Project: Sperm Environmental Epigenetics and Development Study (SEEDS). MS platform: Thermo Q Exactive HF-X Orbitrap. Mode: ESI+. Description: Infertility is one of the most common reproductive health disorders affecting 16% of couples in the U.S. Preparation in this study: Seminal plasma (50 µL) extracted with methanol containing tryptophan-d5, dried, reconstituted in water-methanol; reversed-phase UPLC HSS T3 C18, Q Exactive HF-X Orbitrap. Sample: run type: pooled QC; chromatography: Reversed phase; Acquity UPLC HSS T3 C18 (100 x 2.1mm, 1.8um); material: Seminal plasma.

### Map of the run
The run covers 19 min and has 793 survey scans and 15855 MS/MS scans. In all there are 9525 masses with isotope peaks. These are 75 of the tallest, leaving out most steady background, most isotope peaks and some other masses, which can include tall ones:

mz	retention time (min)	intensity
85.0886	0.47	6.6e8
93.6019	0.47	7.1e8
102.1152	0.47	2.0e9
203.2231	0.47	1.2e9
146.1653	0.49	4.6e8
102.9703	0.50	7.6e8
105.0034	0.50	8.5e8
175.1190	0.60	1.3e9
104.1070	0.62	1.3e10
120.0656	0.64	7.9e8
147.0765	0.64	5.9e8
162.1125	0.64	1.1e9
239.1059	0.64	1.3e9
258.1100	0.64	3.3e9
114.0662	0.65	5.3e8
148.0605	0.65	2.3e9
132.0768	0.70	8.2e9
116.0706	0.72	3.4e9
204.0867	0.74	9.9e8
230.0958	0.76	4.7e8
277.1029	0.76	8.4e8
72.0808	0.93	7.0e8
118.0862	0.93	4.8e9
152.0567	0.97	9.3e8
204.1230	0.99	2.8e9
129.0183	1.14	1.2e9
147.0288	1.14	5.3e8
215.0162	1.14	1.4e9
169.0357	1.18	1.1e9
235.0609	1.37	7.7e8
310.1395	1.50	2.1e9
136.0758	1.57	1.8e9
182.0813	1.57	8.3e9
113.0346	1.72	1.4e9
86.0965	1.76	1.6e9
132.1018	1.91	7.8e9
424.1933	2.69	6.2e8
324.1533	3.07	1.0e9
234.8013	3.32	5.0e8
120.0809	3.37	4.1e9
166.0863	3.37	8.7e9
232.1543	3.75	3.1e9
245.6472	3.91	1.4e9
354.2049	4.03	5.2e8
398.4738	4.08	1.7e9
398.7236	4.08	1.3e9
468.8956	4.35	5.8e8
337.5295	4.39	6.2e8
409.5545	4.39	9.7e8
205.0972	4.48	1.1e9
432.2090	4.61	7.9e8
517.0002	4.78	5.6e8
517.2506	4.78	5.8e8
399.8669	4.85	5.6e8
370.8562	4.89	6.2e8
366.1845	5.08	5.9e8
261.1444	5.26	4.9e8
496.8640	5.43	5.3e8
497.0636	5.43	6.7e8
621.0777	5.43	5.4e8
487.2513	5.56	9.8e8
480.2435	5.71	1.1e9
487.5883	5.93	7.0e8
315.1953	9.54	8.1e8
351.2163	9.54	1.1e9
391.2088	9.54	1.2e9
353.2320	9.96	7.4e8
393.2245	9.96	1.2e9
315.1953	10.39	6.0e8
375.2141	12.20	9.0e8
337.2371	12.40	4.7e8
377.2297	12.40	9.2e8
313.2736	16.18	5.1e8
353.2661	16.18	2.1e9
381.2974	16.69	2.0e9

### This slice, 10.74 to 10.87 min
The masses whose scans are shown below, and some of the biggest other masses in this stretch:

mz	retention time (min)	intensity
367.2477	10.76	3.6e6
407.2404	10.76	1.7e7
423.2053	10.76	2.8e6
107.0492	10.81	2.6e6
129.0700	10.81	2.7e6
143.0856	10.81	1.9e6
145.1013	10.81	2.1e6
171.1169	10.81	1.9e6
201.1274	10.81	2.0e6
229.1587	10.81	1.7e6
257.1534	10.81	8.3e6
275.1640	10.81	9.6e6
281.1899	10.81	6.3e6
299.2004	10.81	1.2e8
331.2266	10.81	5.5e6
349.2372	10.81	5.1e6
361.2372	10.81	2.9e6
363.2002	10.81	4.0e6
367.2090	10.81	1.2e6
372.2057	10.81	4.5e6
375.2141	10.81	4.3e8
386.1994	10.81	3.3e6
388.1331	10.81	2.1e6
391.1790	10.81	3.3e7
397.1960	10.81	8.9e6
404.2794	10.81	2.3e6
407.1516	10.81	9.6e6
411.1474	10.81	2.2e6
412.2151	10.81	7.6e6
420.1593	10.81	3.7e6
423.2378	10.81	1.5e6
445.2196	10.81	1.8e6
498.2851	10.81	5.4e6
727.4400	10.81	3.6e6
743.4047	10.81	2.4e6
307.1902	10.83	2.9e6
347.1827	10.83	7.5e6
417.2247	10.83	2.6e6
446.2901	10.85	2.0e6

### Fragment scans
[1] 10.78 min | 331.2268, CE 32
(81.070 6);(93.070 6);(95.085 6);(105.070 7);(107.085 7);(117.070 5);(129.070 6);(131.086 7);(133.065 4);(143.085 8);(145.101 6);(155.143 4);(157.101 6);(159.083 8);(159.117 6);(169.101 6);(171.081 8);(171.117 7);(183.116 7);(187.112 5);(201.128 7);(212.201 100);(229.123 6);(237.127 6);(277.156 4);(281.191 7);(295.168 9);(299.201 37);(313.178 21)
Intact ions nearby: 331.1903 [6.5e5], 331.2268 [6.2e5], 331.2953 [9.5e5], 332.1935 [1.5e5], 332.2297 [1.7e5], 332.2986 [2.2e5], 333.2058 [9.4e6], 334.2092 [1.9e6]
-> Composition C21H31O3+; not identified further. Some main peaks are unassigned, so the spectrum may be mixed. The spectrum may be mixed.

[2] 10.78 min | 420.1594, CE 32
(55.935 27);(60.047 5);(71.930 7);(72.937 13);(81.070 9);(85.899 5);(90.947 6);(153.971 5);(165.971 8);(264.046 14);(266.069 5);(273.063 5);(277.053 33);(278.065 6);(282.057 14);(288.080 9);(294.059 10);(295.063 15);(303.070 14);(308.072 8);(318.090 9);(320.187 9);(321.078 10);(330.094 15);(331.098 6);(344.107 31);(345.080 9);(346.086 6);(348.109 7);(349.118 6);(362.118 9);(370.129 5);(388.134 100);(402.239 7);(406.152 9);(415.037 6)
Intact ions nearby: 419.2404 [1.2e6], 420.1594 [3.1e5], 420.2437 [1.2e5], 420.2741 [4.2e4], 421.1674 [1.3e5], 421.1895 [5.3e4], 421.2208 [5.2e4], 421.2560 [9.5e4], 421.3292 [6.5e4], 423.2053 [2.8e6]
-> Likely iron adduct ion: FeC18H35NO4Cl+. Confidence 0.80.

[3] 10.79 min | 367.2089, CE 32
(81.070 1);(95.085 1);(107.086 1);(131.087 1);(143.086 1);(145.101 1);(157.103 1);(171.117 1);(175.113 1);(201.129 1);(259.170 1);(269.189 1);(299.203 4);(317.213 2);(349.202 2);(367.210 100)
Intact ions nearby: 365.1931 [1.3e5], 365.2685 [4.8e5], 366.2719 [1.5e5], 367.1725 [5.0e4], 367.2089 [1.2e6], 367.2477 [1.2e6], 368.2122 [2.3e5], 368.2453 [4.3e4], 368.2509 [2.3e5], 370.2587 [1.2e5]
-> Ion formula probably C18H32NaO6+. This scan alone may not settle the call. The spectrum may be mixed.

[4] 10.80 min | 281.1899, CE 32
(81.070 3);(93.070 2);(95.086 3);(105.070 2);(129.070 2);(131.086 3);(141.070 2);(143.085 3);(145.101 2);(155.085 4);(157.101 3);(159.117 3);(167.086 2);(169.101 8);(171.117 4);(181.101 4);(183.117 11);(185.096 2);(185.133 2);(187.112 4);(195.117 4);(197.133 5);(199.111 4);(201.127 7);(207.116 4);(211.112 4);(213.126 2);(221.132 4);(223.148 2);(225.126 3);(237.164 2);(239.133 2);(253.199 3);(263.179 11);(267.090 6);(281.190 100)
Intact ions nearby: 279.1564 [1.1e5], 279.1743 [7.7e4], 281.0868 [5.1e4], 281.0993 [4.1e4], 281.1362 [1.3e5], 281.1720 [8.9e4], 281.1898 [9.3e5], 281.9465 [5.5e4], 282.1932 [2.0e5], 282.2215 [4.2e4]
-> Composition C20H25O+; not identified further. Confidence 0.99.
Assigned peaks:
281.190 C20H25O+ (precursor)
263.179 C20H23+
237.164 C18H21+
223.148 C17H19+
221.132 C17H17+
211.112 C15H15O+
201.127 C14H17O+
199.111 C14H15O+
197.133 C15H17+
195.117 C15H15+
187.112 C13H15O+
185.133 C14H17+
185.096 C13H13O+
183.117 C14H15+
181.101 C14H13+
171.117 C13H15+
169.101 C13H13+
167.086 C13H11+
159.117 C12H15+
157.101 C12H13+
155.085 C12H11+
145.101 C11H13+
143.085 C11H11+
141.070 C11H9+
131.086 C10H11+
129.070 C10H9+
105.070 C8H9+
95.086 C7H11+
93.070 C7H9+
81.070 C6H9+

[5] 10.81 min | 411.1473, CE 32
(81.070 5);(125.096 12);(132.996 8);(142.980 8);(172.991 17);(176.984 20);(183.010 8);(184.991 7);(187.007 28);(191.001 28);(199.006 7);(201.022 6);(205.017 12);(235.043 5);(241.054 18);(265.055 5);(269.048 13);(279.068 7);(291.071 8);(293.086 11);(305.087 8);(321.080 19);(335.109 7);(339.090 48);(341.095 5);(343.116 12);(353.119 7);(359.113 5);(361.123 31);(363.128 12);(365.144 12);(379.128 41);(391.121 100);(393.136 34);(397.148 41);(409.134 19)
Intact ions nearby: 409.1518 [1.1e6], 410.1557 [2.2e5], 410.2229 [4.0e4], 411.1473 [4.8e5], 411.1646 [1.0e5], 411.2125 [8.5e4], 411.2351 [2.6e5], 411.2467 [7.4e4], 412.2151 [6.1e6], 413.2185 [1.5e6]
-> Neutral losses: H2O to 393.136. By mass alone: 125.096 C8H13O+, 81.070 C6H9+. No formula scored well. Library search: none. The spectrum may be mixed.

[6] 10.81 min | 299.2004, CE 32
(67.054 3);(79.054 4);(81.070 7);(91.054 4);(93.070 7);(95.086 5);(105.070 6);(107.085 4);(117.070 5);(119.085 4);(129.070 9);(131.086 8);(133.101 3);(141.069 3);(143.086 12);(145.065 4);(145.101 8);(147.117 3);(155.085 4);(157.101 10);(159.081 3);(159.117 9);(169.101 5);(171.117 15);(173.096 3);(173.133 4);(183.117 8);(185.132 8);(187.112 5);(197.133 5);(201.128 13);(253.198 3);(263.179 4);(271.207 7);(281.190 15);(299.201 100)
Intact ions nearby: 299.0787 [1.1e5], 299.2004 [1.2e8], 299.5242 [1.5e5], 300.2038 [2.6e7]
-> Composition C20H27O2+; not identified further. Confidence 1.00.
Assigned peaks:
299.201 C20H27O2+ (precursor)
281.190 C20H25O+
263.179 C20H23+
201.128 C14H17O+
197.133 C15H17+
187.112 C13H15O+
185.132 C14H17+
183.117 C14H15+
173.133 C13H17+
173.096 C12H13O+
171.117 C13H15+
169.101 C13H13+
159.117 C12H15+
159.081 C11H11O+
157.101 C12H13+
155.085 C12H11+
147.117 C11H15+
145.101 C11H13+
145.065 C10H9O+
143.086 C11H11+
141.069 C11H9+
133.101 C10H13+
131.086 C10H11+
129.070 C10H9+
119.085 C9H11+
117.070 C9H9+
107.085 C8H11+
105.070 C8H9+
95.086 C7H11+
93.070 C7H9+
91.054 C7H7+
81.070 C6H9+
79.054 C6H7+
67.054 C5H7+

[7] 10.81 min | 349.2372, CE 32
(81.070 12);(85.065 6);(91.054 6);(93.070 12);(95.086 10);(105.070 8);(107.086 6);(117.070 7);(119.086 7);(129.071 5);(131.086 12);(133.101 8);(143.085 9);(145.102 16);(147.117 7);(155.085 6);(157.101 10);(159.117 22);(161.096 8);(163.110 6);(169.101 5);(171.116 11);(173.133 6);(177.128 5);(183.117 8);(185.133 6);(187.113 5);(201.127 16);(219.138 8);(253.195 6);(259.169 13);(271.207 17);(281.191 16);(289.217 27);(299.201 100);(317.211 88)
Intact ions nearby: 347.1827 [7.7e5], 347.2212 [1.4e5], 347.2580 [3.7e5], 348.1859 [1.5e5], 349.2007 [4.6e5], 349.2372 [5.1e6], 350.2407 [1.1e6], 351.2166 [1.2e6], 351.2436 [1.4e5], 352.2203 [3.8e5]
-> Composition C21H33O4+; not identified further. Confidence 1.00.
Assigned peaks:
317.211 C20H29O3+
299.201 C20H27O2+
289.217 C19H29O2+
281.191 C20H25O+
271.207 C19H27O+
259.169 C17H23O2+
253.195 C19H25+
219.138 C14H19O2+
201.127 C14H17O+
187.113 C13H15O+
185.133 C14H17+
183.117 C14H15+
177.128 C12H17O+
173.133 C13H17+
171.116 C13H15+
169.101 C13H13+
161.096 C11H13O+
159.117 C12H15+
157.101 C12H13+
155.085 C12H11+
147.117 C11H15+
145.102 C11H13+
143.085 C11H11+
133.101 C10H13+
131.086 C10H11+
119.086 C9H11+
117.070 C9H9+
107.086 C8H11+
105.070 C8H9+
95.086 C7H11+
93.070 C7H9+
91.054 C7H7+
85.065 C5H9O+
81.070 C6H9+

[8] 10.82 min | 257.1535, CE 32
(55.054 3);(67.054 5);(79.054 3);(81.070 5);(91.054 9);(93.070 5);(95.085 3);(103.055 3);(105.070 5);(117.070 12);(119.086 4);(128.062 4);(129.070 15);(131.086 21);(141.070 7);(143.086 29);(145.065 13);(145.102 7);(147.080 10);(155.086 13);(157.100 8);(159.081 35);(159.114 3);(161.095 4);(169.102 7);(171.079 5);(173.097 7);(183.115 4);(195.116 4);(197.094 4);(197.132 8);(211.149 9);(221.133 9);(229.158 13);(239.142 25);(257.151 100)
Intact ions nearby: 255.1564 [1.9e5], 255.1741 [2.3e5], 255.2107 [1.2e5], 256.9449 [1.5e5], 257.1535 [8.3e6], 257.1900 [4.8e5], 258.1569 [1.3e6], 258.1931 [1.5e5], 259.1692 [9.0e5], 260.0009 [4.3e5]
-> Neutral losses: H2O to 239.142, CO to 229.158, 2 H2O to 221.133, CH2O2 to 211.149. By mass alone: 169.102 C13H13+, 155.086 C12H11+, 145.102 C11H13+, 143.086 C11H11+, 141.070 C11H9+, 131.086 C10H11+, 129.070 C10H9+, 119.086 C9H11+, 117.070 C9H9+, 105.070 C8H9+, 103.055 C8H7+, 95.085 C7H11+, 93.070 C7H9+, 91.054 C7H7+, 81.070 C6H9+, 79.054 C6H7+, 67.054 C5H7+, 55.054 C4H7+. No formula scored well. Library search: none.

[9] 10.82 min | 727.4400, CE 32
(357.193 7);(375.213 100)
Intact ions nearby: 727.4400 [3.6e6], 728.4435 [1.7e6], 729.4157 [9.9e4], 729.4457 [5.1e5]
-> Ion formula probably C40H64NaO10+. This scan alone may not settle the call.

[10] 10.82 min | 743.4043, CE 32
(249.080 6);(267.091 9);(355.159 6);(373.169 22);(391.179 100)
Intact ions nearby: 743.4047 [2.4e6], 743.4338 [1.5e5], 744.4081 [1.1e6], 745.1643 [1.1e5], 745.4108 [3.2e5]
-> Tentative formulas, best first: C38H65O10P2+, score 0.52. If right, neutral C38H64O10P2, [M+H]+. Assuming C38H65O10P2+: fragment formulas: 391.179 C18H33O5P2+, 373.169 C18H31O4P2+, 355.159 C18H29O3P2+, 267.091 C10H21O4P2+, 249.080 C10H19O3P2+. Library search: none.

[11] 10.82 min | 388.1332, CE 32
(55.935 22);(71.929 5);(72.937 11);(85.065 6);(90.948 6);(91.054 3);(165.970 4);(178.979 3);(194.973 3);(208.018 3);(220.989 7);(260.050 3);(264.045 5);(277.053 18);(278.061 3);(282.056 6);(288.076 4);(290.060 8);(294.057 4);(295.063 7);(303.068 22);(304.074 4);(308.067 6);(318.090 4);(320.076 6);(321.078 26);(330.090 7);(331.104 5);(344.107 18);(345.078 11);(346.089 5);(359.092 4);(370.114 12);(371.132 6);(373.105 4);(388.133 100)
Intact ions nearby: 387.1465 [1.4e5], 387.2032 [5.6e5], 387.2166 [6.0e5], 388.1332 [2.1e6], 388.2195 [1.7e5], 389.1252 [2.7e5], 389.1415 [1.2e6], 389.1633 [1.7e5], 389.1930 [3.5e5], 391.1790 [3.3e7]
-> Likely iron adduct ion: FeC17H31NO3Cl+. Confidence 0.81.

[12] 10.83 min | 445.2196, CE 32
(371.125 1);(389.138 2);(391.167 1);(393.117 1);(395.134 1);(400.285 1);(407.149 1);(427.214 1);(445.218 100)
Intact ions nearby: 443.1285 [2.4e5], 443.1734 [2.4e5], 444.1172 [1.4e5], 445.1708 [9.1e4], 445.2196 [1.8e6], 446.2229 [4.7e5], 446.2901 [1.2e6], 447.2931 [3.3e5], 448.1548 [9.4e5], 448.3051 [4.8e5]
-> Ion formula probably C23H34NaO7+. Another ion of the same compound would help confirm this.

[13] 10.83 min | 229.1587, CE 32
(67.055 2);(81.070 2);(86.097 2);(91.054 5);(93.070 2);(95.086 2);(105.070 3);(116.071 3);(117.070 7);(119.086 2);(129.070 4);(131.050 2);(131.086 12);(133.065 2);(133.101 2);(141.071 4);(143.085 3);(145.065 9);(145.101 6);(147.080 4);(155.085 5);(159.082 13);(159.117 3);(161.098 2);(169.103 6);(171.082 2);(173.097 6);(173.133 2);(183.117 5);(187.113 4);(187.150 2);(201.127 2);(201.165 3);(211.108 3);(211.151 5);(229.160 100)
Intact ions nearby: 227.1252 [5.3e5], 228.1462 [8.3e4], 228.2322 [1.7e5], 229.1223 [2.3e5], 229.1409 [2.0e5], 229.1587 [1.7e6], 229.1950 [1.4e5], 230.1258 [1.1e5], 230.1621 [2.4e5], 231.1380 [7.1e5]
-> Neutral losses: CO to 201.165, C2H4 to 201.127, C2H6O to 183.117, C4H8 to 173.097. By mass alone: 173.133 C13H17+, 159.117 C12H15+, 145.101 C11H13+, 133.101 C10H13+, 131.086 C10H11+, 129.070 C10H9+, 119.086 C9H11+, 117.070 C9H9+, 105.070 C8H9+, 95.086 C7H11+, 93.070 C7H9+, 91.054 C7H7+, 81.070 C6H9+, 67.055 C5H7+. No formula scored well. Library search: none.

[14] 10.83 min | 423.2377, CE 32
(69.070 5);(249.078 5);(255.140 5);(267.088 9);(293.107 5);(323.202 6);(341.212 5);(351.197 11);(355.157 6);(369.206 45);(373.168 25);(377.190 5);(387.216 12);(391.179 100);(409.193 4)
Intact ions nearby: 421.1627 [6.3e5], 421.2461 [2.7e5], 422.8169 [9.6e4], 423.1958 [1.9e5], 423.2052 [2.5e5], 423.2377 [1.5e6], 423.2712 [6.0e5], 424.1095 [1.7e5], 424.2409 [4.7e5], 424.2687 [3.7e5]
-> Ion formula probably C23H35O7+. This scan alone may not settle the call. Some main peaks are unassigned, so the spectrum may be mixed.

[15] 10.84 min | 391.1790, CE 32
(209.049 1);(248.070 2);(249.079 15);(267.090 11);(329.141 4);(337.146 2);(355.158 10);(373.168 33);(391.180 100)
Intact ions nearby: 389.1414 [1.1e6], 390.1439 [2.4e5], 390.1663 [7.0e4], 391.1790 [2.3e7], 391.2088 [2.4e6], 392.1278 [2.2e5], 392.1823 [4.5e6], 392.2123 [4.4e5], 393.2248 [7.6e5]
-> Neutral losses: H2O to 373.168, 2 H2O to 355.158. Tentative formulas, best first: C19H24FN4O4+, score 0.27. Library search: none.

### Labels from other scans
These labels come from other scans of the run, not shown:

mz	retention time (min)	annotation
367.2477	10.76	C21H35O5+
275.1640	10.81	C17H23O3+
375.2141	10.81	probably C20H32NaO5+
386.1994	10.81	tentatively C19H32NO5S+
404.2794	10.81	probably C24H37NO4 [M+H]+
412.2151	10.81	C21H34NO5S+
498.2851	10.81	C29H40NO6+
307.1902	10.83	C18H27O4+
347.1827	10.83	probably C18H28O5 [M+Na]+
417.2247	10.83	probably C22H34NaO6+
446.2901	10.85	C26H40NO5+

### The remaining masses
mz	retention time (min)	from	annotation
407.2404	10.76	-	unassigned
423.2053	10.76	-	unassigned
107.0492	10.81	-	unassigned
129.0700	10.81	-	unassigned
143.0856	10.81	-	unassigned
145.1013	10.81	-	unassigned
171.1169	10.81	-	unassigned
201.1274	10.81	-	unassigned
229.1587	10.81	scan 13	unassigned
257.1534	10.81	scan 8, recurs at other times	unassigned (perhaps background, or a peak's tail)
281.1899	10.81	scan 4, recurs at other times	C20H25O+ (perhaps background, or a peak's tail)
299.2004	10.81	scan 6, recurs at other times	C20H27O2+ (perhaps background, or a peak's tail)
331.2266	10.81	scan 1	probably C21H31O3+ (the spectrum may be mixed)
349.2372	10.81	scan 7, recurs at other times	C21H33O4+ (perhaps background, or a peak's tail)
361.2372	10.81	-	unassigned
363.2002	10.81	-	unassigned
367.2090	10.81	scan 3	tentatively C18H32NaO6+ (the spectrum may be mixed)
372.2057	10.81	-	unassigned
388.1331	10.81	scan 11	probably an iron adduct ion
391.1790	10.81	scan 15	unassigned
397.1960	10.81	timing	probably [M+2Na-H]+ of the molecule that gives 375.2141 (C20H32O5)
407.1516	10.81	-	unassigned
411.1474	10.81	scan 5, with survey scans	probably an isotope peak of 409.1518
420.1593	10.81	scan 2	probably an iron adduct ion
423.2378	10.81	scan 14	tentatively C23H35O7+ (the spectrum may be mixed)
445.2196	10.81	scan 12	tentatively C23H34NaO7+
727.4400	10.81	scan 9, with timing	probably [2M+Na]+ of the molecule that gives 375.2141 (C20H32O5)
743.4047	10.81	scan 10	unassigned

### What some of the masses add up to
- At 10.81 min, 3 masses probably come from one molecule, C20H32O5: 375.2141 [M+Na]+, 397.1960 [M+2Na-H]+ and 727.4400 [2M+Na]+.